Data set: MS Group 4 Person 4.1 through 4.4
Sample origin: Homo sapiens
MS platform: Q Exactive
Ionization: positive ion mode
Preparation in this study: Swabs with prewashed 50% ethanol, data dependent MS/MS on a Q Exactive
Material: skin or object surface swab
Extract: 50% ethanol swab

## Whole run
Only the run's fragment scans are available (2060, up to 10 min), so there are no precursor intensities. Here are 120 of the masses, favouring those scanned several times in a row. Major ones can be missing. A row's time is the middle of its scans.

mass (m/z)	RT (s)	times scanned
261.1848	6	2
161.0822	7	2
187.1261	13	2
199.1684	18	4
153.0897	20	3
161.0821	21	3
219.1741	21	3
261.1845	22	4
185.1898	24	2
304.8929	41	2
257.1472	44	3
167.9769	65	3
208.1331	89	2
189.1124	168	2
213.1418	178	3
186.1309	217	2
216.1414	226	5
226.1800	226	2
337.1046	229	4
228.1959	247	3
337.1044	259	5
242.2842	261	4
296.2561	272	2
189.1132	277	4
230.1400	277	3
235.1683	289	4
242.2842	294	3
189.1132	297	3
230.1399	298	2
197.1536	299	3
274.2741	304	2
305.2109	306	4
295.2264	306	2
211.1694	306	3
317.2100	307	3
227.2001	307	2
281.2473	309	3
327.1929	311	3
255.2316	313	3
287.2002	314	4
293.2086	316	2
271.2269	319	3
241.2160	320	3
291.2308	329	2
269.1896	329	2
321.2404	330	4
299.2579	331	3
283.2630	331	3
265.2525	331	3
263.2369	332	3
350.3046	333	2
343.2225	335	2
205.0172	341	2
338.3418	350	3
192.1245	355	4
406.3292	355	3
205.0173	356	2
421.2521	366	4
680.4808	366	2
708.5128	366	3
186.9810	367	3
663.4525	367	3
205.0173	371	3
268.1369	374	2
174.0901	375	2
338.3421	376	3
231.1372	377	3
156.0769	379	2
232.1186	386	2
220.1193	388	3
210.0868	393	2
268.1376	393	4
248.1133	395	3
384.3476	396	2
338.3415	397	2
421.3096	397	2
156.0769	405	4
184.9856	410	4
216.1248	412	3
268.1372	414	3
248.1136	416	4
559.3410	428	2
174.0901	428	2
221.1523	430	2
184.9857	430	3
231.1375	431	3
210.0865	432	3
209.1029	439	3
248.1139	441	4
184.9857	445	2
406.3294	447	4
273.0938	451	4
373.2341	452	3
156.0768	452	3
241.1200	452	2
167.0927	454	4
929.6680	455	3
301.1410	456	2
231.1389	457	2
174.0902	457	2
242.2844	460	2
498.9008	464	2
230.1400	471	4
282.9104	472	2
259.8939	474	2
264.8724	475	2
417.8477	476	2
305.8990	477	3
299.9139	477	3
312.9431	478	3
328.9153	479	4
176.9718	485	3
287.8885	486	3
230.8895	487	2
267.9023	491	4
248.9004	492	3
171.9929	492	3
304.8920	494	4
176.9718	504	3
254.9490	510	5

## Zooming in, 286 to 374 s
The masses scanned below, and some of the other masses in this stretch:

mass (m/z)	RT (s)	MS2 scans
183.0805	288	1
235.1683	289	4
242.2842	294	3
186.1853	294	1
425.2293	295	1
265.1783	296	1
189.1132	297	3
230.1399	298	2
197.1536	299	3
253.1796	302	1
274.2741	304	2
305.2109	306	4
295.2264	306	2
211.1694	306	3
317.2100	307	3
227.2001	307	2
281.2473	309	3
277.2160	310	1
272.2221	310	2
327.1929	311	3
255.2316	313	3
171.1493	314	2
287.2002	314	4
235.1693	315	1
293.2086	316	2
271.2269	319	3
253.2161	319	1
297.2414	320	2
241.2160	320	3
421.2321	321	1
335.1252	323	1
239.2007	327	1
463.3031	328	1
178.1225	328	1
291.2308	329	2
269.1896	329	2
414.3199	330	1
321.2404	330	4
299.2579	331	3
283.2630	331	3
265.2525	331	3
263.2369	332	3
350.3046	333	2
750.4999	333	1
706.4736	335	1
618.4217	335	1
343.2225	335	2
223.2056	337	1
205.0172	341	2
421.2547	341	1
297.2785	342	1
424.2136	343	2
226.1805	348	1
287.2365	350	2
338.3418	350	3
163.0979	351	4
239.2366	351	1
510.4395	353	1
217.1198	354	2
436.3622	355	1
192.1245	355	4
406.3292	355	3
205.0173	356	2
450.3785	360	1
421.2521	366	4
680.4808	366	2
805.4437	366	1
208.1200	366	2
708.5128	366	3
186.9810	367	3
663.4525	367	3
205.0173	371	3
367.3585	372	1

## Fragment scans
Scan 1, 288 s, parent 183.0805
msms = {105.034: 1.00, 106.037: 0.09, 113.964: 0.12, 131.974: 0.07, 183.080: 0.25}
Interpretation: Benzophenone, O=C(c1ccccc1)c1ccccc1; C13H10O, [M+H]+. No standard was run. Estimated probability 0.94. Likely class: Benzene and substituted derivatives.
Structure candidates for C13H10O [M+H]+, most likely first:
94% Benzophenone, O=C(c1ccccc1)c1ccccc1
6% other
Fragment ions:
105.034: C7H5O+ benzoyl
183.080: C13H11O+ precursor

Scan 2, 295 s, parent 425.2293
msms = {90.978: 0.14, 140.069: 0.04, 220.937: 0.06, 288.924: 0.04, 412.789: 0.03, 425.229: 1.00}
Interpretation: Ion formula probably C24H34NaO5+.

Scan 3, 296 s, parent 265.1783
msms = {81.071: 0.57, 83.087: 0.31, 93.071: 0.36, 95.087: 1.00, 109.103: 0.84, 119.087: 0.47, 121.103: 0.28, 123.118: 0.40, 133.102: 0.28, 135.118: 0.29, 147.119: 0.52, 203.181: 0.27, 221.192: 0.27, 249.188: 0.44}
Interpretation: Fragments with one fitting formula: 123.118 C9H15+, 83.087 C6H11+, 81.071 C6H9+.

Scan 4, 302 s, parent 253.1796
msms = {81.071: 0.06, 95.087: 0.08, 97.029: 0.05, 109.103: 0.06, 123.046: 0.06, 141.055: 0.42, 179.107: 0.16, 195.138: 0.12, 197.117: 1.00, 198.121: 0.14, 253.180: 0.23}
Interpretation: Likely formula C15H24O3 ([M+H]+, ion C15H25O3+). Estimated probability 0.92.
Fragment ions:
97.029: C5H5O2+ (loss of C10H20O)
109.103: C8H13+ (loss of C7H12O3)
141.055: C7H9O3+ (loss of C8H16)
179.107: C11H15O2+ (loss of C4H10O)
197.117: C11H17O3+ (loss of C4H8)
253.180: C15H25O3+ precursor

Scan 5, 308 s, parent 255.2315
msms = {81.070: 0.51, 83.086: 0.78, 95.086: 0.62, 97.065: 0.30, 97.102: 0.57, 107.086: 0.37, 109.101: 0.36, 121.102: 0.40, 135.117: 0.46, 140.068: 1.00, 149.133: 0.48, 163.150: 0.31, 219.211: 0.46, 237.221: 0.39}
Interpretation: Ion formula C16H31O2+; adduct and structure open. Estimated probability 1.00.
Fragment ions:
81.070: C6H9+ (loss of C10H22O2)
83.086: C6H11+ (loss of C10H20O2)
95.086: C7H11+ (loss of C9H20O2)
97.065: C6H9O+ (loss of C10H22O)
97.102: C7H13+ (loss of C9H18O2)
107.086: C8H11+
109.101: C8H13+ (loss of C8H18O2)
121.102: C9H13+
135.117: C10H15+

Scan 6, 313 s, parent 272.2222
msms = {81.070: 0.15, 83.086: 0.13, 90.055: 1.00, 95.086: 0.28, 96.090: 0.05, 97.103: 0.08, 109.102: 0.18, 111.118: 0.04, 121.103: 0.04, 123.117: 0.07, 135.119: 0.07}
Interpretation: Likely formula C15H29NO3 ([M+H]+, ion C15H30NO3+). Estimated probability 0.99.
Fragment ions:
81.070: C6H9+ (loss of C9H21NO3)
83.086: C6H11+ (loss of C9H19NO3)
90.055: C3H8NO2+ (loss of C12H22O)
95.086: C7H11+ (loss of C8H19NO3)
97.103: C7H13+ (loss of C8H17NO3)
109.102: C8H13+ (loss of C7H17NO3)
123.117: C9H15+ (loss of C6H15NO3)

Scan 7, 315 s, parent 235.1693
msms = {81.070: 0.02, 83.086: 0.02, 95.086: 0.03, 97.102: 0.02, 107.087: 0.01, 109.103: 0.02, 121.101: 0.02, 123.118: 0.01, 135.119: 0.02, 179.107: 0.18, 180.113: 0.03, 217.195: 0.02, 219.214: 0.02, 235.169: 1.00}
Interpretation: Ion formula C15H23O2+; adduct and structure open. Estimated probability 0.99.
Fragment ions:
81.070: C6H9+ (loss of C9H14O2)
83.086: C6H11+ (loss of C9H12O2)
95.086: C7H11+ (loss of C8H12O2)
97.102: C7H13+ (loss of C8H10O2)
107.087: C8H11+ (loss of C7H12O2)
121.101: C9H13+ (loss of C6H10O2)
123.118: C9H15+ (loss of C6H8O2)
179.107: C11H15O2+ (loss of C4H8)
235.169: C15H23O2+ precursor

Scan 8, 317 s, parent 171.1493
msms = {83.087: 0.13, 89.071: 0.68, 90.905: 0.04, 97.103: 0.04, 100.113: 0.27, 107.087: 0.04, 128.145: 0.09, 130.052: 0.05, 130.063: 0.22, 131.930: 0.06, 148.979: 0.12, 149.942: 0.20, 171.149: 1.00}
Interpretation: Likely formula C9H18N2O ([M+H]+, ion C9H19N2O+). Estimated probability 0.91.
Structure candidates for C9H18N2O [M+H]+, most likely first:
13% 1-Cyclohexyl-3-ethylurea, CCNC(=O)NC1CCCCC1
87% other
Fragment ions:
89.071: C3H9N2O+ (loss of C6H10)
100.113: C6H14N+ (loss of C3H5NO)
107.087: C8H11+
171.149: C9H19N2O+ precursor

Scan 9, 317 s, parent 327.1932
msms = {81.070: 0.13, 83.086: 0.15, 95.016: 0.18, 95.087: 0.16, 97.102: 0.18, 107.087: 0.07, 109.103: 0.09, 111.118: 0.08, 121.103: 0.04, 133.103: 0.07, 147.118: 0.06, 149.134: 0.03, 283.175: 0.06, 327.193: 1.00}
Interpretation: Ion formula C19H28NaO3+; adduct and structure open. Another ion of the same compound would help confirm this. Estimated probability 0.97.
Fragment ions:
81.070: C6H9+
83.086: C6H11+
97.102: C7H13+
107.087: C8H11+
111.118: C8H15+
121.103: C9H13+
147.118: C11H15+ (loss of C8H13NaO3)
149.134: C11H17+ (loss of C8H11NaO3)
327.193: C19H28NaO3+ precursor

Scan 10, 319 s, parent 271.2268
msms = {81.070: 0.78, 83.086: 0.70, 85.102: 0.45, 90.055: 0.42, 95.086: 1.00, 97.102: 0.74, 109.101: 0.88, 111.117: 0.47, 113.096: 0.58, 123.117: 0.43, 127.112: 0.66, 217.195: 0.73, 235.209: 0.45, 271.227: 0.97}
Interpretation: Likely formula C16H30O3 ([M+H]+, ion C16H31O3+). Estimated probability 0.92.
Fragment ions:
81.070: C6H9+ (loss of C10H22O3)
83.086: C6H11+ (loss of C10H20O3)
85.102: C6H13+ (loss of C10H18O3)
95.086: C7H11+ (loss of C9H20O3)
97.102: C7H13+ (loss of C9H18O3)
109.101: C8H13+ (loss of C8H18O3)
111.117: C8H15+ (loss of C8H16O3)
113.096: C7H13O+ (loss of C9H18O2)
123.117: C9H15+ (loss of C7H16O3)
127.112: C8H15O+ (loss of C8H16O2)
217.195: C16H25+ (loss of 3 H2O)
271.227: C16H31O3+ precursor

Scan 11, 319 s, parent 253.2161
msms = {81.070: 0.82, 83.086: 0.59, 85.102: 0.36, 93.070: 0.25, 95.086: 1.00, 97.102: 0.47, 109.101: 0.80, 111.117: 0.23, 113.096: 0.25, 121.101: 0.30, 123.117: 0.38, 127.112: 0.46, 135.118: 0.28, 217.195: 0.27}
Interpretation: Appears at about the same time as scan 10, and the two masses fit one molecule, C16H30O3, as [M+H]+ there and [M+H-H2O]+ here. That would make the ion C16H29O2+.
Fragment ions:
81.070: C6H9+ (loss of C10H20O2)
83.086: C6H11+ (loss of C10H18O2)
85.102: C6H13+ (loss of C10H16O2)
93.070: C7H9+ (loss of C9H20O2)
95.086: C7H11+ (loss of C9H18O2)
97.102: C7H13+ (loss of C9H16O2)
109.101: C8H13+ (loss of C8H16O2)
111.117: C8H15+ (loss of C8H14O2)
113.096: C7H13O+ (loss of C9H16O)
121.101: C9H13+ (loss of C7H16O2)
123.117: C9H15+ (loss of C7H14O2)
127.112: C8H15O+ (loss of C8H14O)

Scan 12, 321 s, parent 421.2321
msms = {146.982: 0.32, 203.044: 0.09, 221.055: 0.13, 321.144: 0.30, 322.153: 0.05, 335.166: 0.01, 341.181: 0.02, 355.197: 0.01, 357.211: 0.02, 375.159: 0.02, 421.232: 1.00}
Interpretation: Likely formula C18H39O7P ([M+Na]+, ion C18H39NaO7P+). Estimated probability 0.98.
Structure candidates for C18H39O7P [M+Na]+, most likely first:
17% Tri(butoxyethyl)phosphate, CCCCOCCOP(=O)(OCCOCCCC)OCCOCCCC
83% other
Fragment ions:
146.982: C2H5NaO4P+
203.044: C6H13NaO4P+
421.232: C18H39NaO7P+ precursor

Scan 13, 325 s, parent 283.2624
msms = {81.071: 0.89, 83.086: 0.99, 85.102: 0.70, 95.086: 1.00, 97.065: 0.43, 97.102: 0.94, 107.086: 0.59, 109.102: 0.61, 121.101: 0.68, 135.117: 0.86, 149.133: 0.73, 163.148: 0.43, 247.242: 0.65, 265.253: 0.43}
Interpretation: Level 3: C18H34O2 | [M+H]+ | FA 18:1 or isomer.
Fragment ions:
81.071: C6H9+
83.086: C6H11+
85.102: C6H13+ (loss of C12H22O2)
95.086: C7H11+ (loss of C11H24O2)
97.065: C6H9O+ (loss of C12H26O)
97.102: C7H13+ (loss of C11H22O2)
107.086: C8H11+
109.102: C8H13+ (loss of C10H22O2)
121.101: C9H13+
135.117: C10H15+
149.133: C11H17+
265.253: C18H33O+ (loss of H2O)

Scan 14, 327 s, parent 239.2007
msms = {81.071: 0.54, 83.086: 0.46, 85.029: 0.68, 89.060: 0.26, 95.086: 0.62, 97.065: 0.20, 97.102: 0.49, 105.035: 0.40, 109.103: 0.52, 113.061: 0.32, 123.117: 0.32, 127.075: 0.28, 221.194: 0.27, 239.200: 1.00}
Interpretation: Ion formula C15H27O2+; adduct and structure open. Estimated probability 0.99.
Fragment ions:
81.071: C6H9+ (loss of C9H18O2)
83.086: C6H11+ (loss of C9H16O2)
85.029: C4H5O2+ (loss of C11H22)
95.086: C7H11+ (loss of C8H16O2)
97.065: C6H9O+ (loss of C9H18O)
97.102: C7H13+ (loss of C8H14O2)
123.117: C9H15+ (loss of C6H12O2)
127.075: C7H11O2+ (loss of C8H16)
239.200: C15H27O2+ precursor

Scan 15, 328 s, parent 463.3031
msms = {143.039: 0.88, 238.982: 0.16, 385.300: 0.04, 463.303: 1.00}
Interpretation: Ion formula C25H44NaO6+; adduct and structure open. Another ion of the same compound would help confirm this. Some main peaks are unassigned, so the spectrum may be mixed.

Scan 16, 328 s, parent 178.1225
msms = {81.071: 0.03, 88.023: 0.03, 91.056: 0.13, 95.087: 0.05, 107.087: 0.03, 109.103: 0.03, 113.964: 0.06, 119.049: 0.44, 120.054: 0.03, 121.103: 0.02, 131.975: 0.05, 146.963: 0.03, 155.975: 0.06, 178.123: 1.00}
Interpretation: Ion formula C11H16NO+; adduct and structure open. A better scan would help confirm this. Estimated probability 0.97.
Fragment ions:
81.071: C6H9+ (loss of C5H7NO)
119.049: C8H7O+ (loss of C3H9N)
121.103: C9H13+ (loss of C2H3NO)
178.123: C11H16NO+ precursor

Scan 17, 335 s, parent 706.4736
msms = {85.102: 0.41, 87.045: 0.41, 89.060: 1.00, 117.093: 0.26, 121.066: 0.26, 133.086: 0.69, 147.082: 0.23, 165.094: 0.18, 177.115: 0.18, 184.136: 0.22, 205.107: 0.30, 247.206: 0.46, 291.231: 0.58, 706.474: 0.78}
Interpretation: Likely formula C36H64O12 ([M+NH4]+, ion C36H68NO12+). A better scan would help confirm this. Estimated probability 0.75.
Structure candidates for C36H64O12 [M+NH4]+, most likely first:
24% CCCCCCCCCc1ccc(OCCOCCOCCOCCOCCOCCOCCOCCOCCOCCC(=O)O)cc1
8% CCCCCCCCCc1ccc(OCCOCCOCCOCCOCCOCCOCCOCCOCCOCC(=O)OC)cc1
3% CCCCCCCCc1ccc(OCCOCCOCCOCCOCCOCCOCCOCCOCCOCCC(=O)OC)cc1
65% other
Fragment ions:
85.102: C6H13+
87.045: C4H7O2+
89.060: C4H9O2+
133.086: C6H13O3+
177.115: C11H15NO+•
247.206: C17H27O+
706.474: C36H68NO12+ precursor

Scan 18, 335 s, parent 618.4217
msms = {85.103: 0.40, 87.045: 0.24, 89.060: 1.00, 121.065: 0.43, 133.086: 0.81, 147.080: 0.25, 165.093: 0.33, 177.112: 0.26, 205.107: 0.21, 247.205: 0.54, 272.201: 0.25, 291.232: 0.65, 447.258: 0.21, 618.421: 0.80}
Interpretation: Fragments with one fitting formula: 89.060 C4H9O2+. Commonly read as 89.060 (polyethylene glycol unit), though other structures fit.

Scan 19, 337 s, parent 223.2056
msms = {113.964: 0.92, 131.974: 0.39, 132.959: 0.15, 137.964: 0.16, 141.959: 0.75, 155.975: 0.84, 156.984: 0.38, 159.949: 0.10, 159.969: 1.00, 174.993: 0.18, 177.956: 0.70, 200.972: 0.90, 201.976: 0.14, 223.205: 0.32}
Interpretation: Ion formula probably C15H27O+. Another ion of the same compound would help confirm this. Some main peaks are unassigned, so the spectrum may be mixed.

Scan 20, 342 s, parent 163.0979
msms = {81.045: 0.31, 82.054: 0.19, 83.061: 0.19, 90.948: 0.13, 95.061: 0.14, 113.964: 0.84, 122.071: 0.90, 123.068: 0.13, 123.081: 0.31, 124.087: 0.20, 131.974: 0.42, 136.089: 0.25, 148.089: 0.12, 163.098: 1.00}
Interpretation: Ion formula C8H11N4+; adduct and structure open. A better scan would help confirm this. Estimated probability 0.93.
Fragment ions:
81.045: C4H5N2+ (loss of C4H6N2)
83.061: C4H7N2+ (loss of C4H4N2)
95.061: C5H7N2+ (loss of C3H4N2)
122.071: C6H8N3+ (loss of C2H3N)
123.068: C5H7N4+ (loss of C3H4)
123.081: C6H9N3+•
124.087: C6H10N3+ (loss of C2HN)
163.098: C8H11N4+ precursor

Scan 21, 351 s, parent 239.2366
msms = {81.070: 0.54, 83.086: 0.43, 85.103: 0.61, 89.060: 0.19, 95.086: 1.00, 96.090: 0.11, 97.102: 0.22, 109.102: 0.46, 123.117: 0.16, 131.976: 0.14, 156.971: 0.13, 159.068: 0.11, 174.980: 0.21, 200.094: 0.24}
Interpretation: Likely formula C16H32O2 ([M+H-H2O]+, ion C16H31O+). A better scan would help confirm this. Estimated probability 0.88.
Structure candidates for C16H32O2 [M+H-H2O]+, most likely first:
22% Palmitic acid, CCCCCCCCCCCCCCCC(=O)O
4% Ethyl myristate, CCCCCCCCCCCCCC(=O)OCC
74% other
Fragment ions:
81.070: C6H9+ (loss of C10H22O)
83.086: C6H11+ (loss of C10H20O)
95.086: C7H11+ (loss of C9H20O)
97.102: C7H13+ (loss of C9H18O)
109.102: C8H13+ (loss of C8H18O)
123.117: C9H15+ (loss of C7H16O)

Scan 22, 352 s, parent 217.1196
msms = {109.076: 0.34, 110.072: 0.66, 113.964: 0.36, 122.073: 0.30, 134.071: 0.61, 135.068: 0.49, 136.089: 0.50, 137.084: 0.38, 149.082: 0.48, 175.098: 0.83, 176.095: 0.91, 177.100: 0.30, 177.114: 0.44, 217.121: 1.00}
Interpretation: Ion formula probably C10H13N6+. A better scan would help confirm this.

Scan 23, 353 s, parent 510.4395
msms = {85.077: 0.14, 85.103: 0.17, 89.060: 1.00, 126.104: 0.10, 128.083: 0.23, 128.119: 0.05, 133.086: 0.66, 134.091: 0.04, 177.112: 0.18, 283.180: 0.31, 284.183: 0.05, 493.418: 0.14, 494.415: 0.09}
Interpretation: Fragments with one fitting formula: 128.083 C5H10N3O+, 89.060 C4H9O2+. Commonly read as 89.060 (polyethylene glycol unit), though other structures fit.

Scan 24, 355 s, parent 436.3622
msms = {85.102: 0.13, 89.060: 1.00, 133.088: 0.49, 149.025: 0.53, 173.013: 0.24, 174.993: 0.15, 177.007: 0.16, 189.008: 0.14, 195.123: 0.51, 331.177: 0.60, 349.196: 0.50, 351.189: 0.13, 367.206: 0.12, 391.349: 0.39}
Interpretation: Fragments with one fitting formula: 89.060 C4H9O2+. Commonly read as 89.060 (polyethylene glycol unit), though other structures fit.

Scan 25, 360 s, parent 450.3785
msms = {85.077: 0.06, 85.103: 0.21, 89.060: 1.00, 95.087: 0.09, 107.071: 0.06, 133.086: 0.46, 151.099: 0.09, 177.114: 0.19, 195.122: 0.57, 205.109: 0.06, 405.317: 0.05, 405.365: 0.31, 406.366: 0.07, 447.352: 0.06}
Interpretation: Fragments with one fitting formula: 107.071 C4H11O3+, 95.087 C7H11+, 89.060 C4H9O2+, 85.077 C4H9N2+. Commonly read as 89.060 (polyethylene glycol unit), though other structures fit.

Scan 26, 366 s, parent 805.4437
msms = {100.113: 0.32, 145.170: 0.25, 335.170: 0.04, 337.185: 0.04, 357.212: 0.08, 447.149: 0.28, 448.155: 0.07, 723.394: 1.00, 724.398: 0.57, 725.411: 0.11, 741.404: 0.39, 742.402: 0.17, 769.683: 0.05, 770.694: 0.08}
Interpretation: Fragments with one fitting formula: 145.170 C8H21N2+, 100.113 C6H14N+.

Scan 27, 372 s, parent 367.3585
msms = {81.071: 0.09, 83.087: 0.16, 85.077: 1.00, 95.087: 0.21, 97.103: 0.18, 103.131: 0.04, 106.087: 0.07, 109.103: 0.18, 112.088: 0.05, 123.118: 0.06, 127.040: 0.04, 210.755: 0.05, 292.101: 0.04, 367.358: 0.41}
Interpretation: Fragments with one fitting formula: 123.118 C9H15+, 106.087 C4H12NO2+, 85.077 C4H9N2+, 81.071 C6H9+.

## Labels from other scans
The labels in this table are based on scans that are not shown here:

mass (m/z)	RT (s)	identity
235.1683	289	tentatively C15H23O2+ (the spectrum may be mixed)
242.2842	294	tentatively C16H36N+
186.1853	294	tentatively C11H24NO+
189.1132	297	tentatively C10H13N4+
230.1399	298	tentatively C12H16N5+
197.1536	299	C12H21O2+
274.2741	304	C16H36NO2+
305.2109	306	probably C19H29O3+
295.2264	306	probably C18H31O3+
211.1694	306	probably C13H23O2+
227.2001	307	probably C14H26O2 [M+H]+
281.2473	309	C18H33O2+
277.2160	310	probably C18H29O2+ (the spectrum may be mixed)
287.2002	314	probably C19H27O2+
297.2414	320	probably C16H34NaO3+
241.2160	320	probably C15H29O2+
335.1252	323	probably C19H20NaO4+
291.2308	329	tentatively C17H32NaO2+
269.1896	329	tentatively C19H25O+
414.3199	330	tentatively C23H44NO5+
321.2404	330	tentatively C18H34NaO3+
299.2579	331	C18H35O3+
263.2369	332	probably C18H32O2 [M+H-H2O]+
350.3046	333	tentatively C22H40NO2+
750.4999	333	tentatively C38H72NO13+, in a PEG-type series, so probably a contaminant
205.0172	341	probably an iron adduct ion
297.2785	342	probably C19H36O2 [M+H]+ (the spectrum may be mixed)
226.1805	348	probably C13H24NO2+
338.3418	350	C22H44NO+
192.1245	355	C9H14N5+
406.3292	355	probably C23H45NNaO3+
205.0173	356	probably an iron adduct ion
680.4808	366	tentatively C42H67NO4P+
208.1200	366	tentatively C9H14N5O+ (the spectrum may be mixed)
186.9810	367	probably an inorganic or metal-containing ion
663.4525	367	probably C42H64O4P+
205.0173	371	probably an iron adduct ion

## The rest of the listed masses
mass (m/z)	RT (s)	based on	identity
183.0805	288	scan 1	Benzophenone, C13H10O [M+H]+, usually a lab contaminant
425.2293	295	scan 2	tentatively C24H34NaO5+
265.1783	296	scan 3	no label
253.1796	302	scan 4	probably C15H24O3 [M+H]+
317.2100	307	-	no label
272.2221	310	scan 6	probably C15H29NO3 [M+H]+
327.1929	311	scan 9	probably C19H28NaO3+
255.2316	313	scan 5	C16H31O2+
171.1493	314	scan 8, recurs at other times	probably C9H18N2O [M+H]+ (perhaps background, or a peak's tail)
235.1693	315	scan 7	C15H23O2+
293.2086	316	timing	probably [M+Na]+ of the molecule that gives 271.2269 (C16H30O3)
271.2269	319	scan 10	probably C16H30O3 [M+H]+
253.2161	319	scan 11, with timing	probably [M+H-H2O]+ of the molecule that gives 271.2269 (C16H30O3)
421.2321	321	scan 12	probably C18H39O7P [M+Na]+
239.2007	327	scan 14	C15H27O2+
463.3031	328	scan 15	probably C25H44NaO6+ (the spectrum may be mixed)
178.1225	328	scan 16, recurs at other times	probably C11H16NO+ (perhaps background, or a peak's tail)
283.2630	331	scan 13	tentatively FA 18:1 or an isomer, C18H34O2 [M+H]+
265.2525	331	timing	probably [M+H-H2O]+ of the molecule that gives 283.2630 (tentatively FA 18:1 or an isomer)
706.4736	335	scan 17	probably C36H64O12 [M+NH4]+, in a PEG-type series, so probably a contaminant
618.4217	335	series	probably an ethoxylated polymer, one of a series 44.026 Da apart in neutral mass
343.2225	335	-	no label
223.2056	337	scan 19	tentatively C15H27O+ (the spectrum may be mixed)
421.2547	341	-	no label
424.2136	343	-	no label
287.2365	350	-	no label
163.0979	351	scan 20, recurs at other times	probably C8H11N4+ (perhaps background, or a peak's tail)
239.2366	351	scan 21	probably C16H32O2 [M+H-H2O]+
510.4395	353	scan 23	no label
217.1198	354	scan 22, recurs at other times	tentatively C10H13N6+ (perhaps background, or a peak's tail)
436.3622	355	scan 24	no label
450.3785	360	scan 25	no label
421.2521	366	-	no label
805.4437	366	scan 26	no label
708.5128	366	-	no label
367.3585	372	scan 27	no label

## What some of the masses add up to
- At 319 s, 3 masses probably come from one molecule, C16H30O3: 271.2269 [M+H]+, 293.2086 [M+Na]+ and 253.2161 [M+H-H2O]+.
- At 331 s, 2 masses probably come from one molecule, tentatively FA 18:1 or an isomer (C18H34O2): 283.2630 [M+H]+ and 265.2525 [M+H-H2O]+.